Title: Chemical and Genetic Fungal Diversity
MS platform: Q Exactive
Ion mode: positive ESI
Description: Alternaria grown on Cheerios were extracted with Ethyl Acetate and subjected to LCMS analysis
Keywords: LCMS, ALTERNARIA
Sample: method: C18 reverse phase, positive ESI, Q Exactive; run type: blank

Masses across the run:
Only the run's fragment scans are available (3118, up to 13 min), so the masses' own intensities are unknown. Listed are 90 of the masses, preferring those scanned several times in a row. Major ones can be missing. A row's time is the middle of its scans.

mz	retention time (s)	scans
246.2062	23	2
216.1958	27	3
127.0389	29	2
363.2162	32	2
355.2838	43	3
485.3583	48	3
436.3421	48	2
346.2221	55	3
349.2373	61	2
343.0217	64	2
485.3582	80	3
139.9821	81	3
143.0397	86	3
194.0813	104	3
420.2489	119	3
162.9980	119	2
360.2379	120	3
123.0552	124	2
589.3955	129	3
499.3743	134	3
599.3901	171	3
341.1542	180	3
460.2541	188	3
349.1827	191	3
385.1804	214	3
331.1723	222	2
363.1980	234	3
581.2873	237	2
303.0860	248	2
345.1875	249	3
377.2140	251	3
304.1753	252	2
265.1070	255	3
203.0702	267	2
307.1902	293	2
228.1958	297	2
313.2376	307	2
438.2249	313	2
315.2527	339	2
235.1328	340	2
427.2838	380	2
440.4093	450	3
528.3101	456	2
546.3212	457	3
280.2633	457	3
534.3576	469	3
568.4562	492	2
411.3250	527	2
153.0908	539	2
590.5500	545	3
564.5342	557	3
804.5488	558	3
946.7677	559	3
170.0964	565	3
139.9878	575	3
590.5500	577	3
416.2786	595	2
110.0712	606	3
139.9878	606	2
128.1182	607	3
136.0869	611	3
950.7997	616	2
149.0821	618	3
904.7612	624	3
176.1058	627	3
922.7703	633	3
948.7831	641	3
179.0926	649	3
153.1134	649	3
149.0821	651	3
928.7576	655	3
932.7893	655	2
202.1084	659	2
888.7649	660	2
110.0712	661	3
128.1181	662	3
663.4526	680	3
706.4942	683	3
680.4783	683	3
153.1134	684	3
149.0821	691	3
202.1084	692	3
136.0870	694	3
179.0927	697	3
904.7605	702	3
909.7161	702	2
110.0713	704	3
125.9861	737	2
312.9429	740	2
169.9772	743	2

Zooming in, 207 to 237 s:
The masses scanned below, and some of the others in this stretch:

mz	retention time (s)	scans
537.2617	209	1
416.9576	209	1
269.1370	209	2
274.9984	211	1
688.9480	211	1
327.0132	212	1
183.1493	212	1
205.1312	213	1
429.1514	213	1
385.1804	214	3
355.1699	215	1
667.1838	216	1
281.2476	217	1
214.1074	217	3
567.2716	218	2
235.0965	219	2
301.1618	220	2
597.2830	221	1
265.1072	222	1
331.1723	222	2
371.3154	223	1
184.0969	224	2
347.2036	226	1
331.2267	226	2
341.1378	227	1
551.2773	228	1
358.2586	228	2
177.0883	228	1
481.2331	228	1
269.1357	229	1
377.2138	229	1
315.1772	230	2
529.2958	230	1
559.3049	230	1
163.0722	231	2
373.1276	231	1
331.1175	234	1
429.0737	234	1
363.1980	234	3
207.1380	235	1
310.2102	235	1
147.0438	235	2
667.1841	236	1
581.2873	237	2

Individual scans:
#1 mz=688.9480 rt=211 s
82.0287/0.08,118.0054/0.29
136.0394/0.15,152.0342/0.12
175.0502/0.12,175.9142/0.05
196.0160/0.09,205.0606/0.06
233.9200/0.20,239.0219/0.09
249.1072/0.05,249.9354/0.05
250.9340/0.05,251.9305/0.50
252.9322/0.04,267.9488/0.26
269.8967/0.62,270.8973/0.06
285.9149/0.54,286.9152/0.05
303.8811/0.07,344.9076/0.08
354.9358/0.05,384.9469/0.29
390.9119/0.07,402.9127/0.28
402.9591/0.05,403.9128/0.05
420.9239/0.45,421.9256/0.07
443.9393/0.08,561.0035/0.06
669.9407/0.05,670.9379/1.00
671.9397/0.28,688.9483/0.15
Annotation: Likely inorganic or metal-containing ion. Confidence 0.65.

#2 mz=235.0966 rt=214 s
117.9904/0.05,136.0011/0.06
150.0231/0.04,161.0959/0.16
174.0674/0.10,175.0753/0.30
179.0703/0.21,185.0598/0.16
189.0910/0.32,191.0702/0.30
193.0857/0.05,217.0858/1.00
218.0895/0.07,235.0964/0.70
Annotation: Ion C13H15O4+, likely [M+H]+ of C13H14O4; structure open. Confidence 0.82.
Peak formulas, by exact mass: 235.0964 C13H15O4+ (precursor) | 217.0858 C13H13O3+ loss of H2O | 193.0857 C11H13O3+ loss of C2H2O | 191.0702 C11H11O3+ loss of C2H4O | 189.0910 C12H13O2+ loss of CH2O2 | 185.0598 C12H9O2+ | 179.0703 C10H11O3+ loss of C3H4O | 175.0753 C11H11O2+ loss of C2H4O2 | 174.0674 C11H10O2+• | 161.0959 C11H13O+ loss of C2H2O3

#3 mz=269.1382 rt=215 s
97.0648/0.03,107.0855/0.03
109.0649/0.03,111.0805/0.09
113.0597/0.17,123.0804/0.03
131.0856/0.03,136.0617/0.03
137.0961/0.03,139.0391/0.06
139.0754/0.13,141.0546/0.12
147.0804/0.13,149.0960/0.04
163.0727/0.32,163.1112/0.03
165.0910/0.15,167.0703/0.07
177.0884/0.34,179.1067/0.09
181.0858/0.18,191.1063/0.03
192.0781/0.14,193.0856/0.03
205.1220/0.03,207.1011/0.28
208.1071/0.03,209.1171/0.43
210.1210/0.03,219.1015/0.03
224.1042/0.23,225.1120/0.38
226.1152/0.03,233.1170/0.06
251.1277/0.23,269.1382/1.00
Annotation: Ion C14H21O5+, likely [M+H]+ of C14H20O5; structure open. Confidence 0.98.
Peak formulas, by exact mass: 269.1382 C14H21O5+ (precursor) | 251.1277 C14H19O4+ loss of H2O | 233.1170 C14H17O3+ loss of 2 H2O | 225.1120 C12H17O4+ loss of C2H4O | 224.1042 C12H16O4+• | 219.1015 C13H15O3+ | 209.1171 C12H17O3+ loss of C2H4O2 | 207.1011 C12H15O3+ loss of C2H6O2 | 205.1220 C13H17O2+ loss of CH2O2 + H2O | 193.0856 C11H13O3+ loss of C3H8O2 | 192.0781 C11H12O3+• | 191.1063 C12H15O2+ loss of C2H6O3 | 181.0858 C10H13O3+ loss of C4H8O2 | 179.1067 C11H15O2+ loss of C3H6O3 | 167.0703 C9H11O3+ | 165.0910 C10H13O2+ | 163.1112 C11H15O+ | 149.0960 C10H13O+ | 147.0804 C10H11O+ | 141.0546 C7H9O3+ | 139.0754 C8H11O2+ | 139.0391 C7H7O3+ | 137.0961 C9H13O+ | 131.0856 C10H11+ | 123.0804 C8H11O+ | 113.0597 C6H9O2+ | 111.0805 C7H11O+ | 109.0649 C7H9O+ | 107.0855 C8H11+ | 97.0648 C6H9O+
Candidates for C14H20O5 [M+H]+, with the chance of each: 0.20 COc1cc(C(C)=CC(C)(O)C(C)O)oc(=O)c1C | 0.04 COc1cc(C(C)(O)C=C(C)C(C)O)oc(=O)c1C | 0.76 not listed

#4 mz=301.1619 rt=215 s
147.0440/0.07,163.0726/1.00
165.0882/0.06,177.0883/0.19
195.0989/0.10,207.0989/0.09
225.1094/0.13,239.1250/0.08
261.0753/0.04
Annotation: Ion C11H21N6O4+, likely [M+H]+ of C11H20N6O4; structure open. Confidence 0.93.
Peak formulas, by exact mass: 239.1250 C9H15N6O2+ loss of C2H6O2 | 225.1094 C8H13N6O2+ loss of C3H8O2 | 207.0989 C8H11N6O+ | 195.0989 C7H11N6O+ | 165.0882 C6H9N6+ | 163.0726 C6H7N6+
Candidates, with the chance of each: 0.18 COCNc1nc(N(CO)COC)nc(N(CO)COC)n1 as [M+H-H2O]+ | 0.07 COCNc1nc(NC(C)=O)nc(N(COC)COC)n1 as [M+H]+ | 0.06 COCN(CO)c1nc(NCO)nc(N(COC)COC)n1 as [M+H-H2O]+ | 0.04 COCNc1nc(N(C)COC)nc(N(C=O)COC)n1 as [M+H]+ | 0.65 not listed

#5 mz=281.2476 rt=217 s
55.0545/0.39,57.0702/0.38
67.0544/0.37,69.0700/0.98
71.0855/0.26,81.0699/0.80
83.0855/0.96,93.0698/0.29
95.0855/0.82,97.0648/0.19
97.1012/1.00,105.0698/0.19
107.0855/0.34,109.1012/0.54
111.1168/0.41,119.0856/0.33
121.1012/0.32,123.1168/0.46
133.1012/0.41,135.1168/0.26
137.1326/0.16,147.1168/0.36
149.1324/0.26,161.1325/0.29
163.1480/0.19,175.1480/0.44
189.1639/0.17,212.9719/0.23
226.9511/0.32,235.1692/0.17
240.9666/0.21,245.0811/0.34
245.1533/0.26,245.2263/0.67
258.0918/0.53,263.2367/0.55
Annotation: Ion formula C18H33O2+; adduct and structure open. Confidence 1.00. Class: Fatty Acyls.
Peak formulas, by exact mass: 263.2367 C18H31O+ loss of H2O | 245.2263 C18H29+ loss of 2 H2O | 163.1480 C12H19+ | 149.1324 C11H17+ | 147.1168 C11H15+ | 137.1326 C10H17+ | 135.1168 C10H15+ | 133.1012 C10H13+ | 123.1168 C9H15+ | 121.1012 C9H13+ | 119.0856 C9H11+ | 111.1168 C8H15+ | 109.1012 C8H13+ | 107.0855 C8H11+ | 105.0698 C8H9+ | 97.1012 C7H13+ | 97.0648 C6H9O+ | 95.0855 C7H11+ | 93.0698 C7H9+ | 83.0855 C6H11+ | 81.0699 C6H9+ | 71.0855 C5H11+ | 69.0700 C5H9+ | 67.0544 C5H7+ | 57.0702 C4H9+ | 55.0545 C4H7+

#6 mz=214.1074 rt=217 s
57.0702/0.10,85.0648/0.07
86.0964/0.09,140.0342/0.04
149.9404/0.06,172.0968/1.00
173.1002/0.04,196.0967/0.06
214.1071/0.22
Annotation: Ion formula C10H16NO4+; adduct and structure open. Confidence 1.00.
Peak formulas, by exact mass: 214.1071 C10H16NO4+ (precursor) | 196.0967 C10H14NO3+ loss of H2O | 172.0968 C8H14NO3+ loss of C2H2O | 140.0342 C6H6NO3+ loss of C4H10O | 86.0964 C5H12N+ | 85.0648 C5H9O+ | 57.0702 C4H9+

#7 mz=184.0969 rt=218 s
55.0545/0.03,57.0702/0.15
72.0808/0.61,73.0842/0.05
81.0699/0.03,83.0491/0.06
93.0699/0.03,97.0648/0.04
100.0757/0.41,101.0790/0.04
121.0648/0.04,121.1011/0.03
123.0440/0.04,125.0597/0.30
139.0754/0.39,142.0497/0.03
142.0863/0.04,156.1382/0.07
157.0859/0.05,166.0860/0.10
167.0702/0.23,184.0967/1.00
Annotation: Ion C9H14NO3+, likely [M+H]+ of C9H13NO3; structure open. Confidence 0.86.
Peak formulas, by exact mass: 184.0967 C9H14NO3+ (precursor) | 167.0702 C9H11O3+ loss of NH3 | 166.0860 C9H12NO2+ loss of H2O | 157.0859 C8H13O3+ loss of HCN | 142.0863 C7H12NO2+ loss of C2H2O | 142.0497 C6H8NO3+ loss of C3H6 | 139.0754 C8H11O2+ loss of CH3NO | 125.0597 C7H9O2+ loss of C2H5NO | 123.0440 C7H7O2+ loss of C2H7NO | 121.0648 C8H9O+ loss of CH5NO2 | 100.0757 C5H10NO+ loss of C4H4O2 | 97.0648 C6H9O+ loss of C3H5NO2 | 93.0699 C7H9+ loss of C2H5NO3 | 83.0491 C5H7O+ | 81.0699 C6H9+ | 72.0808 C4H10N+ | 57.0702 C4H9+ | 55.0545 C4H7+
Candidates for C9H13NO3 [M+H]+, with the chance of each: 0.25 3-Aipta, CC(=O)C1=C(O)C(C(C)C)NC1=O | 0.09 5-ethyl-3-(1-hydroxyethylidene)piperidine-2,4-dione, CCC1CNC(=O)C(=C(C)O)C1=O | 0.66 not listed

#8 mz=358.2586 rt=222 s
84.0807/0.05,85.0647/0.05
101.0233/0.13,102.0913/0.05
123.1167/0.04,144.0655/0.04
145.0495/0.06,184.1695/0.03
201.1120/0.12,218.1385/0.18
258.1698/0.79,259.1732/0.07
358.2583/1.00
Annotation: Ion C19H36NO5+, likely [M+H]+ of C19H35NO5; structure open. Confidence 0.99.
Peak formulas, by exact mass: 358.2583 C19H36NO5+ (precursor) | 258.1698 C13H24NO4+ | 218.1385 C10H20NO4+ | 201.1120 C10H17O4+ | 184.1695 C11H22NO+ | 145.0495 C6H9O4+ | 144.0655 C6H10NO3+ | 123.1167 C9H15+ | 102.0913 C5H12NO+ | 101.0233 C4H5O3+ | 85.0647 C5H9O+ | 84.0807 C5H10N+
Candidates for C19H35NO5 [M+H]+, with the chance of each: 0.20 CCCCOC(=O)CCC(=O)OCCN1C(C)(C)CC(O)CC1(C)C (in silico) | 0.03 CC(C)COC(=O)CCC(=O)OCCN1C(C)(C)CC(O)CC1(C)C (in silico) | 0.77 not listed

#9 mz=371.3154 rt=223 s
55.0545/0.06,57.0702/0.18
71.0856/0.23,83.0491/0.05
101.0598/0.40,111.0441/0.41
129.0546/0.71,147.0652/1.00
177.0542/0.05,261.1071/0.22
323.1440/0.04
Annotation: C22H42O4, [M+H]+: Di(2-ethylhexyl) adipate or an isomer (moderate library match). CCCCC(CC)COC(=O)CCCCC(=O)OCC(CC)CCCC. (Lipids and lipid-like molecules > Fatty Acyls).
Peak formulas, by exact mass: 147.0652 C6H11O4+ | 129.0546 C6H9O3+ | 111.0441 C6H7O2+ | 101.0598 C5H9O2+ | 71.0856 C5H11+ | 57.0702 C4H9+ | 55.0545 C4H7+

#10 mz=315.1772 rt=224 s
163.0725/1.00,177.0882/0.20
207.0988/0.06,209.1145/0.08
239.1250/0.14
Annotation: Ion formula C12H23N6O4+; adduct and structure open. Another ion of the same compound would help confirm this. Confidence 0.95.
Peak formulas, by exact mass: 239.1250 C9H15N6O2+ loss of C3H8O2 | 209.1145 C8H13N6O+ | 163.0725 C6H7N6+

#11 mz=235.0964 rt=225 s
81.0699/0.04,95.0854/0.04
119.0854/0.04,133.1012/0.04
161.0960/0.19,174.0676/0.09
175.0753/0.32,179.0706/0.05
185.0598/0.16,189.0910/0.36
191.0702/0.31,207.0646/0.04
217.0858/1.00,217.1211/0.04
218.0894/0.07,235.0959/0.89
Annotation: Ion C13H15O4+, likely [M+H]+ of C13H14O4; structure open. Confidence 0.84.
Peak formulas, by exact mass: 235.0959 C13H15O4+ (precursor) | 217.0858 C13H13O3+ loss of H2O | 207.0646 C11H11O4+ loss of C2H4 | 191.0702 C11H11O3+ loss of C2H4O | 189.0910 C12H13O2+ loss of CH2O2 | 185.0598 C12H9O2+ | 179.0706 C10H11O3+ loss of C3H4O | 175.0753 C11H11O2+ loss of C2H4O2 | 161.0960 C11H13O+ loss of C2H2O3 | 133.1012 C10H13+ | 119.0854 C9H11+ | 95.0854 C7H11+ | 81.0699 C6H9+

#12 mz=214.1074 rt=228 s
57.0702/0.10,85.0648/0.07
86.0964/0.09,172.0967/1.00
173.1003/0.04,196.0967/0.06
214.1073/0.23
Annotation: Ion formula C10H16NO4+; adduct and structure open. Confidence 1.00.
Peak formulas, by exact mass: 214.1073 C10H16NO4+ (precursor) | 196.0967 C10H14NO3+ loss of H2O | 172.0967 C8H14NO3+ loss of C2H2O | 86.0964 C5H12N+ | 85.0648 C5H9O+ | 57.0702 C4H9+

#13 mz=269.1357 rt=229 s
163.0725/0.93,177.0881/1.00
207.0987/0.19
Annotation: Ion formula C12H22NaO5+; adduct and structure open. Another ion of the same compound would help confirm this. Confidence 0.93.
Peak formulas, by exact mass: 207.0987 C10H16NaO3+ loss of C2H6O2 | 177.0881 C9H14NaO2+ loss of C3H8O3 | 163.0725 C8H12NaO2+

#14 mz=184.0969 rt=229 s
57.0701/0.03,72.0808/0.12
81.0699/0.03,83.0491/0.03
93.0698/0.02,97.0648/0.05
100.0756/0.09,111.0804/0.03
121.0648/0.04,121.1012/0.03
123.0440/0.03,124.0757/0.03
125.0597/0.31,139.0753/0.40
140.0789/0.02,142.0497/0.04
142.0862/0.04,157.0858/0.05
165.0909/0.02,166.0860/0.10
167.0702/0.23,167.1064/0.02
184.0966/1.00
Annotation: Ion C9H14NO3+, likely [M+H]+ of C9H13NO3; structure open. Confidence 0.90.
Peak formulas, by exact mass: 184.0966 C9H14NO3+ (precursor) | 167.0702 C9H11O3+ loss of NH3 | 166.0860 C9H12NO2+ loss of H2O | 157.0858 C8H13O3+ loss of HCN | 142.0862 C7H12NO2+ loss of C2H2O | 142.0497 C6H8NO3+ loss of C3H6 | 139.0753 C8H11O2+ loss of CH3NO | 125.0597 C7H9O2+ loss of C2H5NO | 124.0757 C7H10NO+ loss of C2H4O2 | 123.0440 C7H7O2+ loss of C2H7NO | 121.0648 C8H9O+ loss of CH5NO2 | 111.0804 C7H11O+ loss of C2H3NO2 | 100.0756 C5H10NO+ loss of C4H4O2 | 97.0648 C6H9O+ loss of C3H5NO2 | 93.0698 C7H9+ loss of C2H5NO3 | 83.0491 C5H7O+ | 81.0699 C6H9+ | 72.0808 C4H10N+ | 57.0701 C4H9+
Candidates for C9H13NO3 [M+H]+, with the chance of each: 0.15 3-Aipta, CC(=O)C1=C(O)C(C(C)C)NC1=O | 0.85 not listed

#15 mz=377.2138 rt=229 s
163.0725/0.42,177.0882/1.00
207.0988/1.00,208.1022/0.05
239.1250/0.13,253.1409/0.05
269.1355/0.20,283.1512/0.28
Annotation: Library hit: COCN(CO)c1nc(N(COC)COC)nc(N(COC)COC)n1; C14H28N6O6; [M+H]+.
Peak formulas, by exact mass: 283.1512 C11H19N6O3+ | 207.0988 C8H11N6O+ | 177.0882 C7H9N6+ | 163.0725 C6H7N6+

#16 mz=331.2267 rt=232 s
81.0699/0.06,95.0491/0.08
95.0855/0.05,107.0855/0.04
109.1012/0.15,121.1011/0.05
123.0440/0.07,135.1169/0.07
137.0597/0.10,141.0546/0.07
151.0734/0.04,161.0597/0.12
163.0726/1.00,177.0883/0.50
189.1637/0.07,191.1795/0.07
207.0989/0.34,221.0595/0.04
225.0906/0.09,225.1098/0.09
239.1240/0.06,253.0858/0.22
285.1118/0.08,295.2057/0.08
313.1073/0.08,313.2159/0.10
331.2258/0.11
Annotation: Ion C21H31O3+, likely [M+H]+ of C21H30O3; structure open. Some main peaks are unassigned, so the spectrum may be mixed.

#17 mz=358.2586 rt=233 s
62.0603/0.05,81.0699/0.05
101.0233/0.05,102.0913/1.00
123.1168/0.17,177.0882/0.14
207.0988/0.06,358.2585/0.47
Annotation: Best ion formula, uncertain: C19H36NO5+. Confidence 0.61.
Peak formulas, by exact mass: 358.2585 C19H36NO5+ (precursor) | 123.1168 C9H15+ | 102.0913 C5H12NO+ | 101.0233 C4H5O3+ | 81.0699 C6H9+ | 62.0603 C2H8NO+
Candidates for C19H35NO5 [M+H]+, with the chance of each: 0.12 CCCCOC(=O)CCC(=O)OC1CC(C)(C)N(CCO)C(C)(C)C1 (in silico) | 0.88 not listed

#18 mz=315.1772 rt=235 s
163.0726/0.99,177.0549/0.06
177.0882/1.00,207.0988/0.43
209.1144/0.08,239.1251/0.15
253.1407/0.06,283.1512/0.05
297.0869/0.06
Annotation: Best ion formula, uncertain: C12H23N6O4+. Another ion of the same compound would help confirm this.

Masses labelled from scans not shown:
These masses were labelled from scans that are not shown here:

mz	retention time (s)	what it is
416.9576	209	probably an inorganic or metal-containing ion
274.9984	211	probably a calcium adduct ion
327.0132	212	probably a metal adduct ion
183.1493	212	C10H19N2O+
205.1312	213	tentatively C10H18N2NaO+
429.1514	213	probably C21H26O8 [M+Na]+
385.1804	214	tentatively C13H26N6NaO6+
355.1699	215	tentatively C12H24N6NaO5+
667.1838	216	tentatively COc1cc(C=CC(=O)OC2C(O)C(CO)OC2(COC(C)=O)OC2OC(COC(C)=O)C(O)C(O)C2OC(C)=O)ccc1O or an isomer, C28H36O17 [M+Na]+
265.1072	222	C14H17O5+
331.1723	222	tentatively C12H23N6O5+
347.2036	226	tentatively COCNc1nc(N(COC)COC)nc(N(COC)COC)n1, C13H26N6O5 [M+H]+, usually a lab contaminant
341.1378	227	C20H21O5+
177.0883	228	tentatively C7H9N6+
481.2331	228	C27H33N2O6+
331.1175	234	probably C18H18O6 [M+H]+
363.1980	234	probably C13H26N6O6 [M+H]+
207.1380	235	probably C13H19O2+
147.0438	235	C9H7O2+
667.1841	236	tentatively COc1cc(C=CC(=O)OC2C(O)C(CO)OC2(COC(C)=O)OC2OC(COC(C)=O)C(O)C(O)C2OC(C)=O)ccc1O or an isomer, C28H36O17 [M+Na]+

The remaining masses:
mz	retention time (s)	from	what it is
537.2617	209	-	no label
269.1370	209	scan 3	probably C14H20O5 [M+H]+
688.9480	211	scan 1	probably an inorganic or metal-containing ion
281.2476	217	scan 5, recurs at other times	C18H33O2+ (perhaps background, or a peak's tail)
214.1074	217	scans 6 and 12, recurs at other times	C10H16NO4+ (perhaps background, or a peak's tail)
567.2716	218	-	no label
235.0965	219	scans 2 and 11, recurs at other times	probably C13H14O4 [M+H]+ (perhaps background, or a peak's tail)
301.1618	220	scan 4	probably C11H20N6O4 [M+H]+
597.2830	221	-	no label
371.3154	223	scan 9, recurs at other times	tentatively Di(2-ethylhexyl) adipate or an isomer, C22H42O4 [M+H]+, usually a lab contaminant (perhaps background, or a peak's tail)
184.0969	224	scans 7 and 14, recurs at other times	probably C9H13NO3 [M+H]+ (perhaps background, or a peak's tail)
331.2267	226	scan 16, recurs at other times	probably C21H30O3 [M+H]+ (the spectrum may be mixed) (perhaps background, or a peak's tail)
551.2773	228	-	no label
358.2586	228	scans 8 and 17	probably C19H35NO5 [M+H]+
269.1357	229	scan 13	probably C12H22NaO5+
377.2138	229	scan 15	putatively COCN(CO)c1nc(N(COC)COC)nc(N(COC)COC)n1, C14H28N6O6 [M+H]+, usually a lab contaminant
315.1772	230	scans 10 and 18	probably C12H23N6O4+
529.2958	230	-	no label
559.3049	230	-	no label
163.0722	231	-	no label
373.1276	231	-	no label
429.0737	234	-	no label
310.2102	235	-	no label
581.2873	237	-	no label